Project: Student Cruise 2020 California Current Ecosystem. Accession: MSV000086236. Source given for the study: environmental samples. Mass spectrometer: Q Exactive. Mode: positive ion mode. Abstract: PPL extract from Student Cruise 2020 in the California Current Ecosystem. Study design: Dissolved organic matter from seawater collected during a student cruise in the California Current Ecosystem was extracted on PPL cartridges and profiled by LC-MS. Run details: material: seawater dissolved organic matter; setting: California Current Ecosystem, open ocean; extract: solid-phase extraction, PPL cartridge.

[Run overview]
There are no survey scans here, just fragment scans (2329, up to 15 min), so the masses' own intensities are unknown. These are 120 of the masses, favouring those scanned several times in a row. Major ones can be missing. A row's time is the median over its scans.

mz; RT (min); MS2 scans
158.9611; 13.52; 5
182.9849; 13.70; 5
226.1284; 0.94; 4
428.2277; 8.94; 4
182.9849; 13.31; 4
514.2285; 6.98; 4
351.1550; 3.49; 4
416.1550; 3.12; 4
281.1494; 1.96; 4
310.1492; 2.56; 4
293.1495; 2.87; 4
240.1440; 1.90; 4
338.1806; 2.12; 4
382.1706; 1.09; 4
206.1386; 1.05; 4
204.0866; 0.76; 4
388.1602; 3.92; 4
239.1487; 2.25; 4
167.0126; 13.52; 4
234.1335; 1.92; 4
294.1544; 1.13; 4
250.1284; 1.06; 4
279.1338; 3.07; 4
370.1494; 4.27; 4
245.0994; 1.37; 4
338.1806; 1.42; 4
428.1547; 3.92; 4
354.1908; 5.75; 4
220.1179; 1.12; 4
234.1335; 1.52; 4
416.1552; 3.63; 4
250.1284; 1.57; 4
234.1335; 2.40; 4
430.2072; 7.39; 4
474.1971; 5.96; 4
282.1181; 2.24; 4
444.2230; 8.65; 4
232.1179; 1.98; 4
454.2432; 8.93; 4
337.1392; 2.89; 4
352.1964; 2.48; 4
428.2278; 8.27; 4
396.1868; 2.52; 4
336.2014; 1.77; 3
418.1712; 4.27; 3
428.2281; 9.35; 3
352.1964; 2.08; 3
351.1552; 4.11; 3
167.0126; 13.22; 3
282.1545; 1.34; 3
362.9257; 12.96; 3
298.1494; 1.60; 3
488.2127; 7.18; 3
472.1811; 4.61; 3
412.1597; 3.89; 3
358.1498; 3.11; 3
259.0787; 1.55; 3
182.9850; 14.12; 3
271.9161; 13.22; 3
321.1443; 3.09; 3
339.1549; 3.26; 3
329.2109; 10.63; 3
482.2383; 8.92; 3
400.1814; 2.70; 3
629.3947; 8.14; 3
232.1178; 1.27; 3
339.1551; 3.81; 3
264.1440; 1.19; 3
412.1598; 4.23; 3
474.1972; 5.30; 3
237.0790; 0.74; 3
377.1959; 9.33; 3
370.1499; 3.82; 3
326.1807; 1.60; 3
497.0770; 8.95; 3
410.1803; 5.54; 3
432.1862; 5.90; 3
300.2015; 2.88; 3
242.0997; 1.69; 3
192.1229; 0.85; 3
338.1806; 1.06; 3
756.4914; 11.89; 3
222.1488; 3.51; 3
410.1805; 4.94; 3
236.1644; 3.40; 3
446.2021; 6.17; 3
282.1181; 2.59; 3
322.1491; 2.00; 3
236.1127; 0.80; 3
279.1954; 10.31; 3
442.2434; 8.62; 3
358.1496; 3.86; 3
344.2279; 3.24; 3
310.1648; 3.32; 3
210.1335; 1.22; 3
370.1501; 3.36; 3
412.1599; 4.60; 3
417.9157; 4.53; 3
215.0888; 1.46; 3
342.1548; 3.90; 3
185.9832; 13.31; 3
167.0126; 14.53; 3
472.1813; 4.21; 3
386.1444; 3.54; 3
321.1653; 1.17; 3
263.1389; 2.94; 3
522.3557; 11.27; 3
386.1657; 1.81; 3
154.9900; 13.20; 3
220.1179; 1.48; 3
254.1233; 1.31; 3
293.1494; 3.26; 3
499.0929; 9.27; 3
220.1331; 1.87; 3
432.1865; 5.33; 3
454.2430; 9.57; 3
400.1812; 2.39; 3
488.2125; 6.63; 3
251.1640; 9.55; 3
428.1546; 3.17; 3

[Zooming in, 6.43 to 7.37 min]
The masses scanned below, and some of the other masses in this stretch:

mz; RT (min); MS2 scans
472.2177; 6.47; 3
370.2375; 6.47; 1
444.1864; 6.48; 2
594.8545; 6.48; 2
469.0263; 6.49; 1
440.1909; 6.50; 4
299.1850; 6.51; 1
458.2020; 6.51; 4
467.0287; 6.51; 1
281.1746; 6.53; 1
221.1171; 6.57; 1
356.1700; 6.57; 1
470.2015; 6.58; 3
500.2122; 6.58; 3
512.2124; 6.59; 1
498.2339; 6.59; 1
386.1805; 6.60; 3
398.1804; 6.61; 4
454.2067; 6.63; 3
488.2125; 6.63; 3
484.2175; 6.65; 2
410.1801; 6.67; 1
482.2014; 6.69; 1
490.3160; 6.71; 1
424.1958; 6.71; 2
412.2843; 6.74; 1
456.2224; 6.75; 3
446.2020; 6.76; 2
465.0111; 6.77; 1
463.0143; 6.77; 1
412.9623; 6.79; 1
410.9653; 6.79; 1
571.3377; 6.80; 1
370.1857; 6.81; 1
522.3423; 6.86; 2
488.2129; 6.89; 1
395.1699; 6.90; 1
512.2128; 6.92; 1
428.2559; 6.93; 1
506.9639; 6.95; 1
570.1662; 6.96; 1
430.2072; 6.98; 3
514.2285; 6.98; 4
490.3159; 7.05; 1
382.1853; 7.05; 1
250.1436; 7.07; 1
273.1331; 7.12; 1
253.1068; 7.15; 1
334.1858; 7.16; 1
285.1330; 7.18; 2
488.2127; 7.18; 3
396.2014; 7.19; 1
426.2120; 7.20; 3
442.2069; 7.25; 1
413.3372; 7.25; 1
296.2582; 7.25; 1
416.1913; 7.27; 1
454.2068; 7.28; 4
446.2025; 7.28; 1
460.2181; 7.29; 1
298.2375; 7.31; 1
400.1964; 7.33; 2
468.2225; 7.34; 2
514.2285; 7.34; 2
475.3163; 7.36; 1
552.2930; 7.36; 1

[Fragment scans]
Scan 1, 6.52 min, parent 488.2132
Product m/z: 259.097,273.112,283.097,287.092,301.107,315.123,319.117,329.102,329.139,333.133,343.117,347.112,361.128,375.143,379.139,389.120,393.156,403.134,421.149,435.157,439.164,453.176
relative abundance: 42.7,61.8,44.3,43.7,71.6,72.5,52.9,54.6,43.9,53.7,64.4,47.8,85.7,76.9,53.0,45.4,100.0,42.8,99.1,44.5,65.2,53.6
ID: Ion formula probably C22H34NO11+. (p = 0.78)

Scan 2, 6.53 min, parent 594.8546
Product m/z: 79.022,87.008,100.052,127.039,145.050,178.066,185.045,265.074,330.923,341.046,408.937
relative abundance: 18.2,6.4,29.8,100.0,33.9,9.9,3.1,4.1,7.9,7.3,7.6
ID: Low-mass fragments fit 145.050 C6H9O4+, 127.039 C6H7O3+, 87.008 C3H3O3+. No formula scored well. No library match.

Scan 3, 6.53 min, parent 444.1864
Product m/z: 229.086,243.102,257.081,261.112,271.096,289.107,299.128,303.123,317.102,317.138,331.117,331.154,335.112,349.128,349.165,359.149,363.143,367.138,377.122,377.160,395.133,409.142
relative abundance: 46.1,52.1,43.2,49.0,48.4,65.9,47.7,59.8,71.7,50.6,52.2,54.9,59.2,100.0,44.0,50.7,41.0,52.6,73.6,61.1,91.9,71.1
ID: Likely formula C20H26O10 ([M+NH4]+, ion C20H30NO10+).

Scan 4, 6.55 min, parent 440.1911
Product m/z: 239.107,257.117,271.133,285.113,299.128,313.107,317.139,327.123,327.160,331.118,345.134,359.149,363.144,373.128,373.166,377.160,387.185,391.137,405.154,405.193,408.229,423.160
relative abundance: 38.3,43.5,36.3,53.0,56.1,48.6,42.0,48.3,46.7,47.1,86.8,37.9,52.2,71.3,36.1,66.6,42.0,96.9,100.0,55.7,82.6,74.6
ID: Ion formula C21H30NO9+; adduct and structure open. (p = 0.99)

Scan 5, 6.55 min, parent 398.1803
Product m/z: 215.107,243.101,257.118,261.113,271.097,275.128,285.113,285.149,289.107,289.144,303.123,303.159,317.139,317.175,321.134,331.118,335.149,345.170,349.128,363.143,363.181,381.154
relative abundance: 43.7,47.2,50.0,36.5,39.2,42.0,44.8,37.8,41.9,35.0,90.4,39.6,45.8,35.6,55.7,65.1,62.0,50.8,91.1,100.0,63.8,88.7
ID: Neutral losses: NH3 to 381.154, H2O + NH3 to 363.143. Likely formula C19H24O8 ([M+NH4]+, ion C19H28NO8+). (p = 0.99)

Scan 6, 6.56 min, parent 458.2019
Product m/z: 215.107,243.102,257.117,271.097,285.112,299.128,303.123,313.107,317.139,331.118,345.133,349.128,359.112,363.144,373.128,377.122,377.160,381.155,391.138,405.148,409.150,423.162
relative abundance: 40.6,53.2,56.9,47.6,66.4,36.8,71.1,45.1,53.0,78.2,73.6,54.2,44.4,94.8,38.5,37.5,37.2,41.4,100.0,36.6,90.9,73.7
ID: Likely formula C21H28O10 ([M+NH4]+, ion C21H32NO10+). (p = 0.97)

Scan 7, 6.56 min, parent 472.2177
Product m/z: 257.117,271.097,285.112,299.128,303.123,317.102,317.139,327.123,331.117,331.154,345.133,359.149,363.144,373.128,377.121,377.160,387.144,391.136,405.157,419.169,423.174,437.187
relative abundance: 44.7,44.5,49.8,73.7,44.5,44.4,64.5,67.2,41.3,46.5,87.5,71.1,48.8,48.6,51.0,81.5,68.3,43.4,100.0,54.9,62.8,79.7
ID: Likely formula C22H30O10 ([M+NH4]+, ion C22H34NO10+).

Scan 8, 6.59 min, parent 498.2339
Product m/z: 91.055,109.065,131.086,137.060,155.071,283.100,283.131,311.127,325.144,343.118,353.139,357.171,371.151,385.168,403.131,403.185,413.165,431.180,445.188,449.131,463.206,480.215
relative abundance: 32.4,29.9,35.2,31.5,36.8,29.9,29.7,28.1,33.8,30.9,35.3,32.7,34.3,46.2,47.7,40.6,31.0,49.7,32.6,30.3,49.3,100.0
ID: Ion formula C24H36NO10+; adduct and structure open. This scan alone may not settle the call. Some main peaks are unassigned, so the spectrum may be mixed.

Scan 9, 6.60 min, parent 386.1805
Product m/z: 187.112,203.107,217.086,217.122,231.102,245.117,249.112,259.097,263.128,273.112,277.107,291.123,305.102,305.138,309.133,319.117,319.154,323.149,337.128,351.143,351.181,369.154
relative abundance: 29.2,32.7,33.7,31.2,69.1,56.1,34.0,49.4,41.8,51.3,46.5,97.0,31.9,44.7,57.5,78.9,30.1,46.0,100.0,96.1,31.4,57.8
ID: Neutral losses: NH3 to 369.154, H2O + NH3 to 351.143. Likely formula C18H24O8 ([M+NH4]+, ion C18H28NO8+). (p = 0.98)

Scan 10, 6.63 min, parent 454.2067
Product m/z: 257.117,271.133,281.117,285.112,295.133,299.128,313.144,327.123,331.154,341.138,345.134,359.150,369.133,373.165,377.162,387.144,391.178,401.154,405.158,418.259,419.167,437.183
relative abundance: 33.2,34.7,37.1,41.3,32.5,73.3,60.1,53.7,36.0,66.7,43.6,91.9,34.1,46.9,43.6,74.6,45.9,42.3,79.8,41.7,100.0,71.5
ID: Neutral losses: NH3 to 437.183. Likely formula C22H28O9 ([M+NH4]+, ion C22H32NO9+). (p = 0.97)

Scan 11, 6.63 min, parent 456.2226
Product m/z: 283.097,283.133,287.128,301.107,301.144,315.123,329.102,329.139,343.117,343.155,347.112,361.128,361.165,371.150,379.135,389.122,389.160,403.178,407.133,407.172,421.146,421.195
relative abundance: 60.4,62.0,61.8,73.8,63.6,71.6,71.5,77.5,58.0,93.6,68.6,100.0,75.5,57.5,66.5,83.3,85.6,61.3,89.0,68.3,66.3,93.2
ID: Likely formula C22H30O9 ([M+NH4]+, ion C22H34NO9+). Some main peaks are unassigned, so the spectrum may be mixed.

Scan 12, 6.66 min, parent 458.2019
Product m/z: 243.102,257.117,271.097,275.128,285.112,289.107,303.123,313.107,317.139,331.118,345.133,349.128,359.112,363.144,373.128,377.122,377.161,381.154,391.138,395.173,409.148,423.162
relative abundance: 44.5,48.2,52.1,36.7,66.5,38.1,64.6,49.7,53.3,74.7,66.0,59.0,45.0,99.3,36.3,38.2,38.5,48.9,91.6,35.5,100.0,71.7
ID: Likely formula C21H28O10 ([M+NH4]+, ion C21H32NO10+). (p = 0.97)

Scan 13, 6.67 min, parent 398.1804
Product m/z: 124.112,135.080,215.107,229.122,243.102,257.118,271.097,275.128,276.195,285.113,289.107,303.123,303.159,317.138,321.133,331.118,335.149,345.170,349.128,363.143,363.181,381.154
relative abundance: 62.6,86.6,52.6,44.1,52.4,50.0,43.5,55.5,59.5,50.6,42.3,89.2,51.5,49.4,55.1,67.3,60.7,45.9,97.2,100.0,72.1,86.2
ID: Neutral losses: NH3 to 381.154, H2O + NH3 to 363.143. Ion formula C19H28NO8+; adduct and structure open. (p = 0.99)

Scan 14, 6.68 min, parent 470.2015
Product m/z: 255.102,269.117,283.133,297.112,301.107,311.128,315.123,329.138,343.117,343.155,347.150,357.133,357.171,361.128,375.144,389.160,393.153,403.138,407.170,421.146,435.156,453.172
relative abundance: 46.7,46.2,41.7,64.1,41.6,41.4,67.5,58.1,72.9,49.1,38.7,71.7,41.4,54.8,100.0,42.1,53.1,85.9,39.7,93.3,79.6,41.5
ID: Ion formula C22H32NO10+; adduct and structure open.

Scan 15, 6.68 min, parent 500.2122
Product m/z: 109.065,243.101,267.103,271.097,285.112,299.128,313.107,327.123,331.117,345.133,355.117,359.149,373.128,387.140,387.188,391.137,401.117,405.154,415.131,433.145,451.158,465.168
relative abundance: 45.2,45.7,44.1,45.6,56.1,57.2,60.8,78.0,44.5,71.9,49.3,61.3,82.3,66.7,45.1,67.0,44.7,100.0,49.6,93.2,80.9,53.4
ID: Likely formula C23H30O11 ([M+NH4]+, ion C23H34NO11+).

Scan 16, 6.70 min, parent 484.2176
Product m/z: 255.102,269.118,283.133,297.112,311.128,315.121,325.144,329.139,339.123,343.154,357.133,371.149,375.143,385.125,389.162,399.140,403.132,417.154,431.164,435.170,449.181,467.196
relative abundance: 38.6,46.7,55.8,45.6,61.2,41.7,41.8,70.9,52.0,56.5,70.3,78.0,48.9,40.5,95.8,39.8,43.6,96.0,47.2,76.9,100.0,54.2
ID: Neutral losses: H2O + NH3 to 449.181. Likely formula C23H30O10 ([M+NH4]+, ion C23H34NO10+).

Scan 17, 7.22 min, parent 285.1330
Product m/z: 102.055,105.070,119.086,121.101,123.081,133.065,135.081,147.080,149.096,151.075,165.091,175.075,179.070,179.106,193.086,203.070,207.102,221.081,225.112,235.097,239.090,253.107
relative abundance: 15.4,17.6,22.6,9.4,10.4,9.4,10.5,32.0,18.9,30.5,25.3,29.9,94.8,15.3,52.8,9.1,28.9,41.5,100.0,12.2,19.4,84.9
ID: Likely formula C14H20O6 ([M+H]+, ion C14H21O6+). (p = 0.99)

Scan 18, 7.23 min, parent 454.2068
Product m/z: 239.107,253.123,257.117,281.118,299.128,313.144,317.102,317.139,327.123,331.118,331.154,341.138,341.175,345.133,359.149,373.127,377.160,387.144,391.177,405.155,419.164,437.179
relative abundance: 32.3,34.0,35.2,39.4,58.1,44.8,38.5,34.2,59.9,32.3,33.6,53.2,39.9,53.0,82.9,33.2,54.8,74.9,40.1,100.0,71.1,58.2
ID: Likely formula C22H28O9 ([M+NH4]+, ion C22H32NO9+). (p = 0.98)

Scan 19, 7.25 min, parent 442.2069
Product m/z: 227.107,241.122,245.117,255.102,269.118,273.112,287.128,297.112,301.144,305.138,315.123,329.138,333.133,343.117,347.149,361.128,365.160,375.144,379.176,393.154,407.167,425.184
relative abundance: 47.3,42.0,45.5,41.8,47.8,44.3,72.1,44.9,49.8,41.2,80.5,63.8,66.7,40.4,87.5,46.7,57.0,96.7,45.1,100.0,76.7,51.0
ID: Likely formula C21H28O9 ([M+NH4]+, ion C21H32NO9+). (p = 0.98)

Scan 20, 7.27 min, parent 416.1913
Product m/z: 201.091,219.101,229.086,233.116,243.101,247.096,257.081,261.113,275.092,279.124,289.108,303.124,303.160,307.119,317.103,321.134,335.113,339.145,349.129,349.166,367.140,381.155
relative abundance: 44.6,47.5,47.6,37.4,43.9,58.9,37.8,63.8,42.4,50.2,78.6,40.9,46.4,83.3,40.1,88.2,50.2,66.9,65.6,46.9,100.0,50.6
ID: Likely formula C19H26O9 ([M+NH4]+, ion C19H30NO9+). (p = 0.96)

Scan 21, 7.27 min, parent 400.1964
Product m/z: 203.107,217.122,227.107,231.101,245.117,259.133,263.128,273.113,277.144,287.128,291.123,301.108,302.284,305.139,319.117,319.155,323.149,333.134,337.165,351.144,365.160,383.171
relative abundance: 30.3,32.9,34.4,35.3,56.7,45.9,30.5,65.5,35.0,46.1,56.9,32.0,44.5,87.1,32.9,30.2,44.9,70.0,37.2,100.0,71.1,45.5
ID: Likely formula C19H26O8 ([M+NH4]+, ion C19H30NO8+). (p = 0.98)

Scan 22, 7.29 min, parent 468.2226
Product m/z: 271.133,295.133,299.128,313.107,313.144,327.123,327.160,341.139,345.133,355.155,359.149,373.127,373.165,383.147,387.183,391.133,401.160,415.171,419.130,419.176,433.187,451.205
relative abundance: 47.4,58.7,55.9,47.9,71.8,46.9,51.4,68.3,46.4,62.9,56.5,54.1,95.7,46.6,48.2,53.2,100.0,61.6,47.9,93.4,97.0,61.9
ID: Likely formula C23H30O9 ([M+NH4]+, ion C23H34NO9+). (p = 0.99)

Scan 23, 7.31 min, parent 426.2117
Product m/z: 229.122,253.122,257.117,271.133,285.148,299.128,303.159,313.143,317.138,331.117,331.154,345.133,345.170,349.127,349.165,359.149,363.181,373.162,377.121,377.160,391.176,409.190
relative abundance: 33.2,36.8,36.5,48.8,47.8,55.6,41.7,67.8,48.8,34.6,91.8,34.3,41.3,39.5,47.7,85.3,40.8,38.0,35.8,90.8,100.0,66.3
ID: Likely formula C21H28O8 ([M+NH4]+, ion C21H32NO8+). (p = 0.97)

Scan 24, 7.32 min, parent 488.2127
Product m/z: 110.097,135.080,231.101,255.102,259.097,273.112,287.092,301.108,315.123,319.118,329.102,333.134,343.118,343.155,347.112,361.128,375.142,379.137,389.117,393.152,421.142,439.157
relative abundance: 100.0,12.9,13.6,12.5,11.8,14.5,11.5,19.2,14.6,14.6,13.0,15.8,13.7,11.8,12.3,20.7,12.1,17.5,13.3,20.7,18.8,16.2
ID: Ion formula C22H34NO11+; adduct and structure open. This ion alone may not settle the call. (p = 0.93)

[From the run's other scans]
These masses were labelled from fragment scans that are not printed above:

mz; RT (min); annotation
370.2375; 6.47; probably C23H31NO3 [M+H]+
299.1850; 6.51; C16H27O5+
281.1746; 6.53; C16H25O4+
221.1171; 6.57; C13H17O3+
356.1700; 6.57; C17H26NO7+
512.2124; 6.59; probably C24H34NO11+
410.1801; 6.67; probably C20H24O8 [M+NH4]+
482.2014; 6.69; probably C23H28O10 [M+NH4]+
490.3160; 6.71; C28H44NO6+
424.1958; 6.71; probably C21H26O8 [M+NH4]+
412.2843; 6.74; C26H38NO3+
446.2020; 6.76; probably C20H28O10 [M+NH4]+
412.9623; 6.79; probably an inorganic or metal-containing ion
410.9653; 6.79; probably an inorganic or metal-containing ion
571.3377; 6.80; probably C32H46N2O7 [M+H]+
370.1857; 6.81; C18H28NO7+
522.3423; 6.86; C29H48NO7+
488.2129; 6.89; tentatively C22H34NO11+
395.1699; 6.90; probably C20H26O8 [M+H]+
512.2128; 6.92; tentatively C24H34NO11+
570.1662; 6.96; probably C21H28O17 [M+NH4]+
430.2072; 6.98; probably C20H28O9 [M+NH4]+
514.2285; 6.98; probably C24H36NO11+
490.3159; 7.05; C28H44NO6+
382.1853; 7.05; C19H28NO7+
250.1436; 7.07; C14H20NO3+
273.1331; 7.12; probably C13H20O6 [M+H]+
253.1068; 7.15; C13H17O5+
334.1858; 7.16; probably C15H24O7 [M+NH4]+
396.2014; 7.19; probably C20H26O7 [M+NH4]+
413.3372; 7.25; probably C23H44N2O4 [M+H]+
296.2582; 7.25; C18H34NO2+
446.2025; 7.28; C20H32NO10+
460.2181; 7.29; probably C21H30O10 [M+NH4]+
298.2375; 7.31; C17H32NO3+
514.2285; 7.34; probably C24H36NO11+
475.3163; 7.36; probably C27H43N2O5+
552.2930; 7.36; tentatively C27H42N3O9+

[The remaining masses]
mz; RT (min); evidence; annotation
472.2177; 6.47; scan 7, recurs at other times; probably C22H30O10 [M+NH4]+ (perhaps background, or a peak's tail)
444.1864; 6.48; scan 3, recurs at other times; probably C20H26O10 [M+NH4]+ (perhaps background, or a peak's tail)
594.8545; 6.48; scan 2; not assigned
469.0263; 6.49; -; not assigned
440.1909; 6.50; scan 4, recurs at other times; C21H30NO9+ (perhaps background, or a peak's tail)
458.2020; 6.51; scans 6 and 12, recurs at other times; probably C21H28O10 [M+NH4]+ (perhaps background, or a peak's tail)
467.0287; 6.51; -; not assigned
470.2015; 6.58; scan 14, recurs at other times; probably C22H32NO10+ (perhaps background, or a peak's tail)
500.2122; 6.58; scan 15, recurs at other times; probably C23H30O11 [M+NH4]+ (perhaps background, or a peak's tail)
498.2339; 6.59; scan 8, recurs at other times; probably C24H36NO10+ (the spectrum may be mixed) (perhaps background, or a peak's tail)
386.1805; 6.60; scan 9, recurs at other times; probably C18H24O8 [M+NH4]+ (perhaps background, or a peak's tail)
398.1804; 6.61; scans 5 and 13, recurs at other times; probably C19H24O8 [M+NH4]+ (perhaps background, or a peak's tail)
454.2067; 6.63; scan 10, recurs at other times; probably C22H28O9 [M+NH4]+ (perhaps background, or a peak's tail)
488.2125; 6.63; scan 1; tentatively C22H34NO11+
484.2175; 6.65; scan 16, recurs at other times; probably C23H30O10 [M+NH4]+ (perhaps background, or a peak's tail)
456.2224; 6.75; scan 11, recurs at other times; probably C22H30O9 [M+NH4]+ (the spectrum may be mixed) (perhaps background, or a peak's tail)
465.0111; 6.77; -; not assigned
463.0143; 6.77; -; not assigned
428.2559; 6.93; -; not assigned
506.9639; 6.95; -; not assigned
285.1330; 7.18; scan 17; probably C14H20O6 [M+H]+
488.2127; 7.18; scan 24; probably C22H34NO11+
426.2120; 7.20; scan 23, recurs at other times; probably C21H28O8 [M+NH4]+ (perhaps background, or a peak's tail)
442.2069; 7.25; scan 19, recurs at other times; probably C21H28O9 [M+NH4]+ (perhaps background, or a peak's tail)
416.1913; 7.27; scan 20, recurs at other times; probably C19H26O9 [M+NH4]+ (perhaps background, or a peak's tail)
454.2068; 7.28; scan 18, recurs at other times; probably C22H28O9 [M+NH4]+ (perhaps background, or a peak's tail)
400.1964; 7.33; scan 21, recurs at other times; probably C19H26O8 [M+NH4]+ (perhaps background, or a peak's tail)
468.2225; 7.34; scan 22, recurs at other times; probably C23H30O9 [M+NH4]+ (perhaps background, or a peak's tail)